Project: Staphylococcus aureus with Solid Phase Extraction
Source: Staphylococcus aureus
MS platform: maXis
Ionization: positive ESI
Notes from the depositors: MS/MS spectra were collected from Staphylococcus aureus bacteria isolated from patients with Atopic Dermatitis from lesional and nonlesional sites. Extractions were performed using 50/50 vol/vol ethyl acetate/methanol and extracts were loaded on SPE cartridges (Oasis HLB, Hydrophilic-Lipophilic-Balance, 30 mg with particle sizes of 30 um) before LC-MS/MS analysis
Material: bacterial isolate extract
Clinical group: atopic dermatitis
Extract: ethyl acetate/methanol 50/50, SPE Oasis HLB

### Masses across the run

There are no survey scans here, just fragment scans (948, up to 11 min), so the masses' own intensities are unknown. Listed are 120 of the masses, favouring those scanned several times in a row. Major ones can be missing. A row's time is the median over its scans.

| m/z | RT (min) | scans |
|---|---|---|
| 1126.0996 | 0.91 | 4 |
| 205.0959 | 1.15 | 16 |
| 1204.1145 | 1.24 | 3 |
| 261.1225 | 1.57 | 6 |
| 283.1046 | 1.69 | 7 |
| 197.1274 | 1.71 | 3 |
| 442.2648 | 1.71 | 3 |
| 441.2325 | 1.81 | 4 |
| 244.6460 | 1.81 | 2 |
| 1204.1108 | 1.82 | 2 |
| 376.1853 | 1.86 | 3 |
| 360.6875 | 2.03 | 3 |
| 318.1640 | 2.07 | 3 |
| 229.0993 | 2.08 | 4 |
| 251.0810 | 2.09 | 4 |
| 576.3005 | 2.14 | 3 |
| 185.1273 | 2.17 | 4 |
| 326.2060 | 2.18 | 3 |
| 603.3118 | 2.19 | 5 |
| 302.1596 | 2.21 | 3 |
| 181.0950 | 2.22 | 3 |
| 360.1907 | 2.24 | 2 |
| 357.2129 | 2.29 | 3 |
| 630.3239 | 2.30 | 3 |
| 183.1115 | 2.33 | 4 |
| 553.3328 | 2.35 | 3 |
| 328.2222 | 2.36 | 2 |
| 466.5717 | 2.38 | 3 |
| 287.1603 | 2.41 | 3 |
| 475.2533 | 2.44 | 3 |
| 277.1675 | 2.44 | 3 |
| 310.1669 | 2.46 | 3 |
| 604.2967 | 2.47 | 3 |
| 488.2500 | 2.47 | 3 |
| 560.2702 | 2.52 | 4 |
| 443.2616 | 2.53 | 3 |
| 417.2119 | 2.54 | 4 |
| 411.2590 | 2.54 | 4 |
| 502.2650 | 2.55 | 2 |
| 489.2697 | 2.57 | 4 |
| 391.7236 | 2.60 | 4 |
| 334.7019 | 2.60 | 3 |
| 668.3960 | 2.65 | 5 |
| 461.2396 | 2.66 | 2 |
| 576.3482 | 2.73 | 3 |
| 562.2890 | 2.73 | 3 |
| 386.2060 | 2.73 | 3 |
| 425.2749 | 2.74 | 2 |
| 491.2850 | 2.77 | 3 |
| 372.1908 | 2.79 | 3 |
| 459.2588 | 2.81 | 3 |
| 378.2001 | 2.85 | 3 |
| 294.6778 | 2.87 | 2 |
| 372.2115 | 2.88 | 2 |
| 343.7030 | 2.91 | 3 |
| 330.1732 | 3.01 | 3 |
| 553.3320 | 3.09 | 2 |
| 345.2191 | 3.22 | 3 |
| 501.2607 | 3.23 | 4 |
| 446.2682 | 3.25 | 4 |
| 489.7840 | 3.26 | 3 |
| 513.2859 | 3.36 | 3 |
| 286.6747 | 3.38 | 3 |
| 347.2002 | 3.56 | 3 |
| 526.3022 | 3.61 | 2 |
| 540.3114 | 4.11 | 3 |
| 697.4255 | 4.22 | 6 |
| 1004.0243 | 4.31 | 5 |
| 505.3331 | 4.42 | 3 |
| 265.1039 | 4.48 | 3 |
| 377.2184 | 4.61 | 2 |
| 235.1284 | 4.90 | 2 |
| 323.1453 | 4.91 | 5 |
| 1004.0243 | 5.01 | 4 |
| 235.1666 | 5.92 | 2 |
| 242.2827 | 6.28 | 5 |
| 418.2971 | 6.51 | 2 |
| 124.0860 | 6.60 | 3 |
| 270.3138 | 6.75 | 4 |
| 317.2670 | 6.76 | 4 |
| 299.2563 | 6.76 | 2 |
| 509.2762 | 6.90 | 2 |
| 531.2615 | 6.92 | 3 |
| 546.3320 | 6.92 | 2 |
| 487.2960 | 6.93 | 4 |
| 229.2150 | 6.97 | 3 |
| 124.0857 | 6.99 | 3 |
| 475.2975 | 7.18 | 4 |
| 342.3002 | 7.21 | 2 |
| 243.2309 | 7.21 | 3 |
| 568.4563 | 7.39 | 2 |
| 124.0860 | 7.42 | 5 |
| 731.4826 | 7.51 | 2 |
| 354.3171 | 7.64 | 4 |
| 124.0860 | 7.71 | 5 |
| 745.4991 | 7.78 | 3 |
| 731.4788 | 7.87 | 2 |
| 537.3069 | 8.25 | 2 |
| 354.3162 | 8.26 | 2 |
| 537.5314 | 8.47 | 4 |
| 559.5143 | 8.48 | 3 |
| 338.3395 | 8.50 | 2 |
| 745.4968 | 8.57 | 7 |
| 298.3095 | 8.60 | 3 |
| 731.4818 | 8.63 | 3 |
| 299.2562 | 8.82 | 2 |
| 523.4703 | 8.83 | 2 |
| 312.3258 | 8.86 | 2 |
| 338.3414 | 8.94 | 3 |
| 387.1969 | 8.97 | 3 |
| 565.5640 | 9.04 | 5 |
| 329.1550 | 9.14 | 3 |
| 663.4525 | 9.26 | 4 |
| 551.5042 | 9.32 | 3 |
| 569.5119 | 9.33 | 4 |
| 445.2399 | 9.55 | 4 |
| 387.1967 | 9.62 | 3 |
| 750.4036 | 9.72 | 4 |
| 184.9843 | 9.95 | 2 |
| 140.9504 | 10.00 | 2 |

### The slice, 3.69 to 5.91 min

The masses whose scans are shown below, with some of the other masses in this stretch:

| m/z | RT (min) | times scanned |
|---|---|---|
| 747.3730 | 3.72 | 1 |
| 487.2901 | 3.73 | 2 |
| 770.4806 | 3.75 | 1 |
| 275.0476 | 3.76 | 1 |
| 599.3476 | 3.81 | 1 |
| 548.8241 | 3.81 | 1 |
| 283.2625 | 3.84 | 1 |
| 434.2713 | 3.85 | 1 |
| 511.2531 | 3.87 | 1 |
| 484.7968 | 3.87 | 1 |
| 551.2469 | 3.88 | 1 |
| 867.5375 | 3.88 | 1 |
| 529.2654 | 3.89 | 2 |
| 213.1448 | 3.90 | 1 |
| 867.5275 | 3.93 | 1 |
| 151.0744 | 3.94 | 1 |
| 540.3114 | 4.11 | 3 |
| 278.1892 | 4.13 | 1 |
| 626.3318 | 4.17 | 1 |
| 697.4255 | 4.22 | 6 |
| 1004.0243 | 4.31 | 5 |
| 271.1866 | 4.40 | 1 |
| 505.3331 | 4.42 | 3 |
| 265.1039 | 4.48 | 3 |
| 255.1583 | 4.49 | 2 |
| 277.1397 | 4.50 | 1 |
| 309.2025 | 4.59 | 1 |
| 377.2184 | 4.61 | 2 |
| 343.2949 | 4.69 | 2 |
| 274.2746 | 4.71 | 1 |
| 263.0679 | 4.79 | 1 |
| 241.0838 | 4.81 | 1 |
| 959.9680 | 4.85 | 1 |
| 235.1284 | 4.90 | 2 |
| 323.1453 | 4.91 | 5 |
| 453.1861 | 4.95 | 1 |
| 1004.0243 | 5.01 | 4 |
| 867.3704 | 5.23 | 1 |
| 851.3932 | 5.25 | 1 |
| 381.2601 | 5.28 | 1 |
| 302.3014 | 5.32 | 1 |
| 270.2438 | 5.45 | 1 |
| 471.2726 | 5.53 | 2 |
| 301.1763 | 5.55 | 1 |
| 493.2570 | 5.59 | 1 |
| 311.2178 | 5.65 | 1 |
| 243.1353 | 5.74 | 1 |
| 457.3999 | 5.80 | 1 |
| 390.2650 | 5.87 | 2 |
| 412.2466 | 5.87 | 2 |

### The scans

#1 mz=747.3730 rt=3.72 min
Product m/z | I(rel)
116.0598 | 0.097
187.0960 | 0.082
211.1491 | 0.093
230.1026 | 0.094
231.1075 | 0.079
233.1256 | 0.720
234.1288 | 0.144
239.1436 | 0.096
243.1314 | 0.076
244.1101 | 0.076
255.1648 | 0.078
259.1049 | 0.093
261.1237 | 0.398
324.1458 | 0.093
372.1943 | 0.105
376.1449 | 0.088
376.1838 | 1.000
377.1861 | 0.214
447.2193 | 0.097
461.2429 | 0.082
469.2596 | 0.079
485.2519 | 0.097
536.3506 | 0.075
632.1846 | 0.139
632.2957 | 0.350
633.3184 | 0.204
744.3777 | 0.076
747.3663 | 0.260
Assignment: C39H51N6O9+; most likely C39H50N6O9 as [M+H]+. No structure assigned. A better scan would help confirm this.
Annotated peaks: m/z 231.1075 C8H15N4O4+; m/z 244.1101 C18H14N+; m/z 255.1648 C8H23N4O5+; m/z 632.2957 C35H42N3O8+; m/z 747.3663 C39H51N6O9+ (precursor)

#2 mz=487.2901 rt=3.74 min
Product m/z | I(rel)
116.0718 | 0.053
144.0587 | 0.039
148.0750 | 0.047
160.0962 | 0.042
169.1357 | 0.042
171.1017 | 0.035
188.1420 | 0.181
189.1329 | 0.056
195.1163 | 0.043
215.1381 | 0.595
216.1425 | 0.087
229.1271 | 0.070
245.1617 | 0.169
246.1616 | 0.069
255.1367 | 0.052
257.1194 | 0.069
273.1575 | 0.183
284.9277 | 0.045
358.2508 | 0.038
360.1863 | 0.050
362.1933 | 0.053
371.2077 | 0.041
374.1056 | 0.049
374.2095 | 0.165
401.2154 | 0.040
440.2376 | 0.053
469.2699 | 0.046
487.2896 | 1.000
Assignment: C26H39N4O5+; most likely C26H38N4O5 as [M+H]+. No structure assigned. A better scan would help confirm this.
Annotated peaks: m/z 116.0718 C5H10NO2+; m/z 148.0750 C9H10NO+; m/z 160.0962 C7H14NO3+; m/z 171.1017 C9H15O3+; m/z 188.1420 C13H18N+; m/z 189.1329 C7H17N4O2+; m/z 195.1163 C15H15+; m/z 215.1381 C10H19N2O3+; m/z 229.1271 C9H17N4O3+; m/z 246.1616 C14H20N3O+; m/z 255.1367 C17H19O2+; m/z 358.2508 C21H32N3O2+; m/z 360.1863 C19H26N3O4+; m/z 362.1933 C20H28NO5+; m/z 401.2154 C21H29N4O4+; m/z 487.2896 C26H39N4O5+ (precursor)

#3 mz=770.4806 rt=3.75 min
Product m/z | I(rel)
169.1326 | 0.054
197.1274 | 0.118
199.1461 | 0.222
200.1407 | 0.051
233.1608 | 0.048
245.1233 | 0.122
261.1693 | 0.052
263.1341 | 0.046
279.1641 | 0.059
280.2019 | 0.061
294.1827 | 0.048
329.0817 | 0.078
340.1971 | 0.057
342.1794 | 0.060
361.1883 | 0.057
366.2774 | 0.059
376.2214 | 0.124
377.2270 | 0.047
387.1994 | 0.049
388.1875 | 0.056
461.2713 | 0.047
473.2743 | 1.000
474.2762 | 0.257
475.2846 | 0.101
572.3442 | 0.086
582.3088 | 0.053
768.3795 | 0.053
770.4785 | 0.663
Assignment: C40H64N7O8+; most likely C40H63N7O8 as [M+H]+. No structure assigned. Likely class: Polypeptides.
Ranked candidates for C40H63N7O8 [M+H]+: CC(C)CC(NC(=O)C(Cc1ccccc1)NC(=O)C1CCCN1C(=O)C1CCCN1C(=O)C(NC(=O)C(NC(=O)C(N)C(C)C)C(C)C)C(C)C)C(=O)O (in silico): 0.15; not listed: 0.85
Annotated peaks: m/z 169.1326 C9H17N2O+; m/z 197.1274 C10H17N2O2+; m/z 199.1461 C15H19+; m/z 233.1608 C9H21N4O3+; m/z 245.1233 C9H17N4O4+; m/z 263.1341 C9H19N4O5+; m/z 279.1641 C10H23N4O5+; m/z 770.4785 C40H64N7O8+ (precursor)

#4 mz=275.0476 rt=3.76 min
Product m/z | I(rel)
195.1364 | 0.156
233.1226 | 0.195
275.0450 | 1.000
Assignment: Composition C13H11N2O3S+; not identified further. A better scan would help confirm this.

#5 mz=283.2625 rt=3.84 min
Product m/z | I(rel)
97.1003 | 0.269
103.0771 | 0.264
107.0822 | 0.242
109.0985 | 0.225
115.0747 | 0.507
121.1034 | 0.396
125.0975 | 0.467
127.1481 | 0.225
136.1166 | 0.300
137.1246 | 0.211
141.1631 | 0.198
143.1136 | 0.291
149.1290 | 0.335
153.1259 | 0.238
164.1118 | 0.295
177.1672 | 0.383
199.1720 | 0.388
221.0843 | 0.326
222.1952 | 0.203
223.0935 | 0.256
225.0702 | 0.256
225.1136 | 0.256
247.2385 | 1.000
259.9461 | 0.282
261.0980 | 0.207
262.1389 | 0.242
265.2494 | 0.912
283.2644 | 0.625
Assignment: Composition C18H35O2+; not identified further. Much of the strong signal is not assigned to this ion.

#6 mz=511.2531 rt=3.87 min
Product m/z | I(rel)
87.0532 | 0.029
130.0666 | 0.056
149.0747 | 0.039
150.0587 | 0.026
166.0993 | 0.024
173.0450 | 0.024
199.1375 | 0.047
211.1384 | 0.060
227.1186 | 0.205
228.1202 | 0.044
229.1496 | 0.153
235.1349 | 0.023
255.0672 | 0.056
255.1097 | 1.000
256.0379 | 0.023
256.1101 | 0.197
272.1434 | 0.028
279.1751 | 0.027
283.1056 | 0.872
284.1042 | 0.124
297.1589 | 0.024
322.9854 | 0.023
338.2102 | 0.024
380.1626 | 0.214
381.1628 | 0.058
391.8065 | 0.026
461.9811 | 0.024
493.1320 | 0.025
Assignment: Ion formula probably C27H35N4O6+.
Annotated peaks: m/z 211.1384 C6H19N4O4+; m/z 227.1186 C14H15N2O+; m/z 284.1042 C15H14N3O3+

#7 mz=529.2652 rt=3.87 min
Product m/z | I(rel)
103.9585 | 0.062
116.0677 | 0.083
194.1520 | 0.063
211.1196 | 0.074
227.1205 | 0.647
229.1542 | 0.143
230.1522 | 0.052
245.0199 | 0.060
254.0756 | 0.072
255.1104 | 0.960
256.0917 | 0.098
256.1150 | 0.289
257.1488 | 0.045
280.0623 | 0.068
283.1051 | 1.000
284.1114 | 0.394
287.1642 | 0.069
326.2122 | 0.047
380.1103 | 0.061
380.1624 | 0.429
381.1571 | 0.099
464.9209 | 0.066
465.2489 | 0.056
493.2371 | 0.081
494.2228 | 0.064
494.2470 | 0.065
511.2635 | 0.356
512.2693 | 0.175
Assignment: Ion formula probably C27H37N4O7+. Another ion of the same compound would help confirm this.
Annotated peaks: m/z 194.1520 C12H20NO+; m/z 227.1205 C7H19N2O6+; m/z 229.1542 C11H21N2O3+; m/z 230.1522 C15H20NO+; m/z 254.0756 C10H12N3O5+; m/z 256.0917 C10H14N3O5+; m/z 257.1488 C12H21N2O4+; m/z 287.1642 C18H23O3+; m/z 326.2122 C21H28NO2+; m/z 465.2489 C26H33N4O4+; m/z 493.2371 C27H33N4O5+; m/z 494.2228 C27H32N3O6+

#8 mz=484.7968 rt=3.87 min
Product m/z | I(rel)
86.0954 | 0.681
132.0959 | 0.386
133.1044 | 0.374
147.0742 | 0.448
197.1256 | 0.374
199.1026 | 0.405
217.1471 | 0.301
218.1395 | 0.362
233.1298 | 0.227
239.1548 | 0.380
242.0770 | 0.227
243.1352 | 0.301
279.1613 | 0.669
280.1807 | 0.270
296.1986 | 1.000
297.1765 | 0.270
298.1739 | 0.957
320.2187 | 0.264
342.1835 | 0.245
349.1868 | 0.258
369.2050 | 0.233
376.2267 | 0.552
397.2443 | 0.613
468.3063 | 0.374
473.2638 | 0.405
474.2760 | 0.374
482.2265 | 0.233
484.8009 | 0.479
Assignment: Fragments with one fitting formula: 147.0742 C5H11N2O3+, 86.0954 C5H12N+.

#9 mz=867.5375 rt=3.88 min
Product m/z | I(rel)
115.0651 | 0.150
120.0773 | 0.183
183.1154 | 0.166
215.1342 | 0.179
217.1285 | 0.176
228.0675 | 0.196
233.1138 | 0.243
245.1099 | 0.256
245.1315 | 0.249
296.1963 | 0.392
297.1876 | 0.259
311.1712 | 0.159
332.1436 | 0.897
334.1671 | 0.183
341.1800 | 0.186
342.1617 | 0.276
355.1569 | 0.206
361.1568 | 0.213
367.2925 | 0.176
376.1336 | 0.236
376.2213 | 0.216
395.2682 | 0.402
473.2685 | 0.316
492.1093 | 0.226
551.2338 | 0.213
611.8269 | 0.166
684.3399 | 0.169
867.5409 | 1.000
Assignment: C45H71N8O9+; most likely C45H70N8O9 as [M+H]+. No structure assigned. A better scan would help confirm this.
Annotated peaks: m/z 120.0773 C3H10N3O2+; m/z 183.1154 C14H15+; m/z 217.1285 C8H17N4O3+; m/z 296.1963 C15H26N3O3+; m/z 684.3399 C33H46N7O9+; m/z 867.5409 C45H71N8O9+ (precursor)

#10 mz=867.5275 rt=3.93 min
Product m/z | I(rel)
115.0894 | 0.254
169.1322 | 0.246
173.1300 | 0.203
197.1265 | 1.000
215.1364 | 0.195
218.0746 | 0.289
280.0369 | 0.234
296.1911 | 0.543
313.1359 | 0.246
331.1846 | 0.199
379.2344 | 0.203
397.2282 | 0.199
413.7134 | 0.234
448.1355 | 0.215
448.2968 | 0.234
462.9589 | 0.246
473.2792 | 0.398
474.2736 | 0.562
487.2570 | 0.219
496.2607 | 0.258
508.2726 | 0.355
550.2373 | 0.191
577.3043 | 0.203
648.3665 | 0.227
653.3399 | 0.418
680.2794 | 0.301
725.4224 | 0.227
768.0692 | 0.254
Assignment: C45H71N8O9+; most likely C45H70N8O9 as [M+H]+. No structure assigned. A better scan would help confirm this.
Annotated peaks: m/z 169.1322 C9H17N2O+; m/z 173.1300 C13H17+; m/z 296.1911 C10H26N5O5+

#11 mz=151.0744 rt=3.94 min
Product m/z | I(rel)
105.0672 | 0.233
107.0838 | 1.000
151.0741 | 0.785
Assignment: C9H11O2+; most likely C9H10O2 as [M+H]+. No structure assigned. Likely class: Benzene and substituted derivatives.
Ranked candidates for C9H10O2 [M+H]+: 3,4-Dimethylbenzoic acid, Cc1ccc(C(=O)O)cc1C: 0.10; 3,5-dimethylbenzoic acid, Cc1cc(C)cc(C(=O)O)c1: 0.04; not listed: 0.86
Annotated peaks: m/z 107.0838 C8H11+; m/z 151.0741 C9H11O2+ (precursor)

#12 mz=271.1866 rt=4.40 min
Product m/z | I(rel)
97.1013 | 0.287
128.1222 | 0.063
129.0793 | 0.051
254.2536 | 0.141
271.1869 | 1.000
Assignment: C13H28NaO4+; most likely C13H28O4 as [M+Na]+. No structure assigned. Likely class: Organooxygen compounds. Another ion of the same compound would help confirm this.
Annotated peaks: m/z 97.1013 C7H13+; m/z 271.1869 C13H28NaO4+ (precursor)

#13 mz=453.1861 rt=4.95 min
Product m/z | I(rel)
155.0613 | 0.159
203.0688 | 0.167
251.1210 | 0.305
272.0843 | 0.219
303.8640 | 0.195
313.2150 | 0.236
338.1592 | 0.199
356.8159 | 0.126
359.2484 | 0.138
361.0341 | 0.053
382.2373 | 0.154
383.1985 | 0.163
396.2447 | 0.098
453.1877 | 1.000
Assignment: Formula candidates: C22H30KN4O4+, score 0.66. The first would be C22H30N4O4 as [M+K]+. If C22H30KN4O4+: assigned ions: 383.1985 C22H27N2O4+, 272.0843 C17H15KN+, 251.1210 C16H20K+, 155.0613 C10H7N2+.

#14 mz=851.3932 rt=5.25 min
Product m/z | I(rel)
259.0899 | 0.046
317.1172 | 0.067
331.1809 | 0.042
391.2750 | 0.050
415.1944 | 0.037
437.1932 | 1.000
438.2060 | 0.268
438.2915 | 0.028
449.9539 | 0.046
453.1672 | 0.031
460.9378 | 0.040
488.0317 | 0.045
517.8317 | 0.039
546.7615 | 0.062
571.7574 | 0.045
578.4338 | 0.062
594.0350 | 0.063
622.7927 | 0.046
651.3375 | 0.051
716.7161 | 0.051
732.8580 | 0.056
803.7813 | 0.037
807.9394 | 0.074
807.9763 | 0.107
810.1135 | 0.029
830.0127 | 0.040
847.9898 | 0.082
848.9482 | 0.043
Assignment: Ion formula probably C48H60NaO12+. A better scan would help confirm this.

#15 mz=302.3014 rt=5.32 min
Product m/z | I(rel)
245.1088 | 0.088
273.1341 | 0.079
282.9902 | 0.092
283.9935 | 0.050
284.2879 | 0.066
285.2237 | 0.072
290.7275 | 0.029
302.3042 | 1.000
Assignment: Ion formula probably C18H40NO2+. A better scan would help confirm this.

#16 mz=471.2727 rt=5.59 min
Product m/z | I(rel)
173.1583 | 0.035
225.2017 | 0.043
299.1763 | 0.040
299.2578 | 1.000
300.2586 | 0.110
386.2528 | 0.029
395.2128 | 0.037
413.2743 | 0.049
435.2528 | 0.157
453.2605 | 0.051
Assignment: Likely the lipid LPG 15:0 (C21H43O9P, [M+H]+).
Annotated peaks: m/z 299.2578 C18H35O3+; m/z 435.2528 C21H40O7P+; m/z 453.2605 C21H42O8P+

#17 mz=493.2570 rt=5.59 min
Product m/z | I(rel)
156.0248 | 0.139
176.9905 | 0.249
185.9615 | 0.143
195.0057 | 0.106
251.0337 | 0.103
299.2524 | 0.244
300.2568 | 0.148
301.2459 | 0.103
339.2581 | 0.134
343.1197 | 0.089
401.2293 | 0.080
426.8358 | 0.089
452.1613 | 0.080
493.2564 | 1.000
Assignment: Comes out with scan 16, and the two masses fit one molecule, C21H43O9P, as [M+H]+ there and [M+Na]+ here. The ion is then C21H43NaO9P+.

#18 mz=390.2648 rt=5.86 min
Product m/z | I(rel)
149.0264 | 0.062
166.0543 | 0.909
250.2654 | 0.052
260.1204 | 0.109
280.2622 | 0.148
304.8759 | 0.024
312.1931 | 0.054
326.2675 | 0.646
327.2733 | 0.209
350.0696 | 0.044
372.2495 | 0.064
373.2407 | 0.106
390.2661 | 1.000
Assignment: C20H40NO4S+; most likely C20H39NO4S as [M+H]+. No structure assigned.
Ranked candidates for C20H39NO4S [M+H]+: 4-methylsulfinyl-2-(pentadecanoylamino)butanoic acid, CCCCCCCCCCCCCCC(=O)NC(CCS(C)=O)C(=O)O (in silico): 0.14; not listed: 0.86
Annotated peaks: m/z 149.0264 C5H9O3S+; m/z 166.0543 C5H12NO3S+; m/z 280.2622 C18H34NO+; m/z 326.2675 C19H36NO3+; m/z 373.2407 C20H37O4S+; m/z 390.2661 C20H40NO4S+ (precursor)

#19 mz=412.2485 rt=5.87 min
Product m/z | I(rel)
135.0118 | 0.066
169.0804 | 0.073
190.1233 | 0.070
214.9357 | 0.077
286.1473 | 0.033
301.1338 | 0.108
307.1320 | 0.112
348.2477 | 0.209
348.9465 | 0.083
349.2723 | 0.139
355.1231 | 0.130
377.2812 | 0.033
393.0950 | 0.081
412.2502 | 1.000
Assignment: Comes out with scan 18, and the two masses fit one molecule, C20H39NO4S, as [M+H]+ there and [M+Na]+ here. That would make the ion C20H39NNaO4S+.
Annotated peaks: m/z 135.0118 C4H7O3S+; m/z 286.1473 C14H24NO3S+; m/z 348.2477 C19H35NNaO3+; m/z 349.2723 C20H38NaO3+; m/z 412.2502 C20H39NNaO4S+ (precursor)

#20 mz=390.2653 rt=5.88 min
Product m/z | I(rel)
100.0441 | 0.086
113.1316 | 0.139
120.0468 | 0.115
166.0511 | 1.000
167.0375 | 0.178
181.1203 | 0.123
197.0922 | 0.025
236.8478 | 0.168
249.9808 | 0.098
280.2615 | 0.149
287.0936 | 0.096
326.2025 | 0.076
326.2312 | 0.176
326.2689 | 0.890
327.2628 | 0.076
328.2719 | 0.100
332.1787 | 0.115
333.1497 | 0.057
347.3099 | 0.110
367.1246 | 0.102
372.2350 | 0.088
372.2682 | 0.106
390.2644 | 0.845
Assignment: Ion formula probably C20H40NO4S+. Likely class: Carboxylic acids and derivatives.
Annotated peaks: m/z 113.1316 C8H17+; m/z 120.0468 C4H10NOS+; m/z 167.0375 C5H11O4S+; m/z 181.1203 C11H17O2+; m/z 280.2615 C18H34NO+; m/z 326.2312 C18H32NO4+; m/z 326.2689 C19H36NO3+; m/z 390.2644 C20H40NO4S+ (precursor)

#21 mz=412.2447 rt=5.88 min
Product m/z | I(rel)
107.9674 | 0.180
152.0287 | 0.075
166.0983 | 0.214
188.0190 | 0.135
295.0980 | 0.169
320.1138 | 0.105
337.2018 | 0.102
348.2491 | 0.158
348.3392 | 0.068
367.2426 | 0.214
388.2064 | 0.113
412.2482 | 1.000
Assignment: Elutes with scan 18, and the two masses fit one molecule, C20H39NO4S, as [M+H]+ there and [M+Na]+ here. That would make the ion C20H39NNaO4S+.

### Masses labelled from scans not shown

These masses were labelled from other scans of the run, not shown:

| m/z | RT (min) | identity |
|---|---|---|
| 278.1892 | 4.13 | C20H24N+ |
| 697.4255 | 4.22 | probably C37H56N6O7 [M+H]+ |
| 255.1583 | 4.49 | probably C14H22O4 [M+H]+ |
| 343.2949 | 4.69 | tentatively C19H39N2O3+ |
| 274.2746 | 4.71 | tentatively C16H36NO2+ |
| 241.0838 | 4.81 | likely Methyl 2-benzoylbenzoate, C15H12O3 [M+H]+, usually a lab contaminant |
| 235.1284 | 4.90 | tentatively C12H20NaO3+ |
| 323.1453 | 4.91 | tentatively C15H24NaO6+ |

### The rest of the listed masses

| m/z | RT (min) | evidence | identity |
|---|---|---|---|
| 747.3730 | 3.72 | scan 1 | probably C39H50N6O9 [M+H]+ |
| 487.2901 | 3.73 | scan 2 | probably C26H38N4O5 [M+H]+ |
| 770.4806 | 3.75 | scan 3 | probably C40H63N7O8 [M+H]+ |
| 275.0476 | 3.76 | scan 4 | probably C13H11N2O3S+ |
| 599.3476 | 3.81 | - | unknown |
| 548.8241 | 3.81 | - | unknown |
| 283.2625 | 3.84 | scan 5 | probably C18H35O2+ (the spectrum may be mixed) |
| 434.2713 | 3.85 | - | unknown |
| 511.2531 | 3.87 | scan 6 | tentatively C27H35N4O6+ |
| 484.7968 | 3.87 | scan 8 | unknown |
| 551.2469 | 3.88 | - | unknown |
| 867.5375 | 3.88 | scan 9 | probably C45H70N8O9 [M+H]+ |
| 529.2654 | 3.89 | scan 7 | tentatively C27H37N4O7+ |
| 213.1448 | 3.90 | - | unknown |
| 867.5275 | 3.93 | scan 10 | probably C45H70N8O9 [M+H]+ |
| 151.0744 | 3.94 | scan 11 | probably C9H10O2 [M+H]+ |
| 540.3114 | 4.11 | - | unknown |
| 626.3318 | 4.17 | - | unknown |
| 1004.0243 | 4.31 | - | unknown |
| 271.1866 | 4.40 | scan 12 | probably C13H28O4 [M+Na]+ |
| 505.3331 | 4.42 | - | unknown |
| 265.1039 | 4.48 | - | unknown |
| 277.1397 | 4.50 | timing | probably [M+Na]+ of the molecule that gives 255.1583 (C14H22O4) |
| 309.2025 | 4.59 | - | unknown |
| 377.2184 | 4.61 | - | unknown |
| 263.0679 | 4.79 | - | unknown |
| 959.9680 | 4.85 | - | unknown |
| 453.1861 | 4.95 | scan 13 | unknown |
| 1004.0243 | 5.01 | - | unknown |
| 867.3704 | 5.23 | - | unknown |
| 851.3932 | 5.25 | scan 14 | tentatively C48H60NaO12+ |
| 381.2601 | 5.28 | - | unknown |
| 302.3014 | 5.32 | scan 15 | tentatively C18H40NO2+ |
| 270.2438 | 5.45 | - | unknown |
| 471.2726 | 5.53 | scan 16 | likely LPG 15:0, C21H43O9P [M+H]+ |
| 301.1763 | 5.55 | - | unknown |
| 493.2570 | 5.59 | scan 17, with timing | probably [M+Na]+ of the molecule that gives 471.2726 (likely LPG 15:0) |
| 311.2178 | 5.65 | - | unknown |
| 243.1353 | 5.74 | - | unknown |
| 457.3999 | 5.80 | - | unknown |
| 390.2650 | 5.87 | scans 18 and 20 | probably C20H39NO4S [M+H]+ |
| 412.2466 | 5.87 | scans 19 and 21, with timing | probably [M+Na]+ of the molecule that gives 390.2650 (C20H39NO4S) |

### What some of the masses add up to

- At 4.49 min, 2 masses probably come from one molecule, C14H22O4: 255.1583 [M+H]+ and 277.1397 [M+Na]+.
- At 5.53 min, 2 masses probably come from one molecule, likely LPG 15:0 (C21H43O9P): 471.2726 [M+H]+ and 493.2570 [M+Na]+.
- At 5.87 min, 2 masses probably come from one molecule, C20H39NO4S: 390.2650 [M+H]+ and 412.2466 [M+Na]+.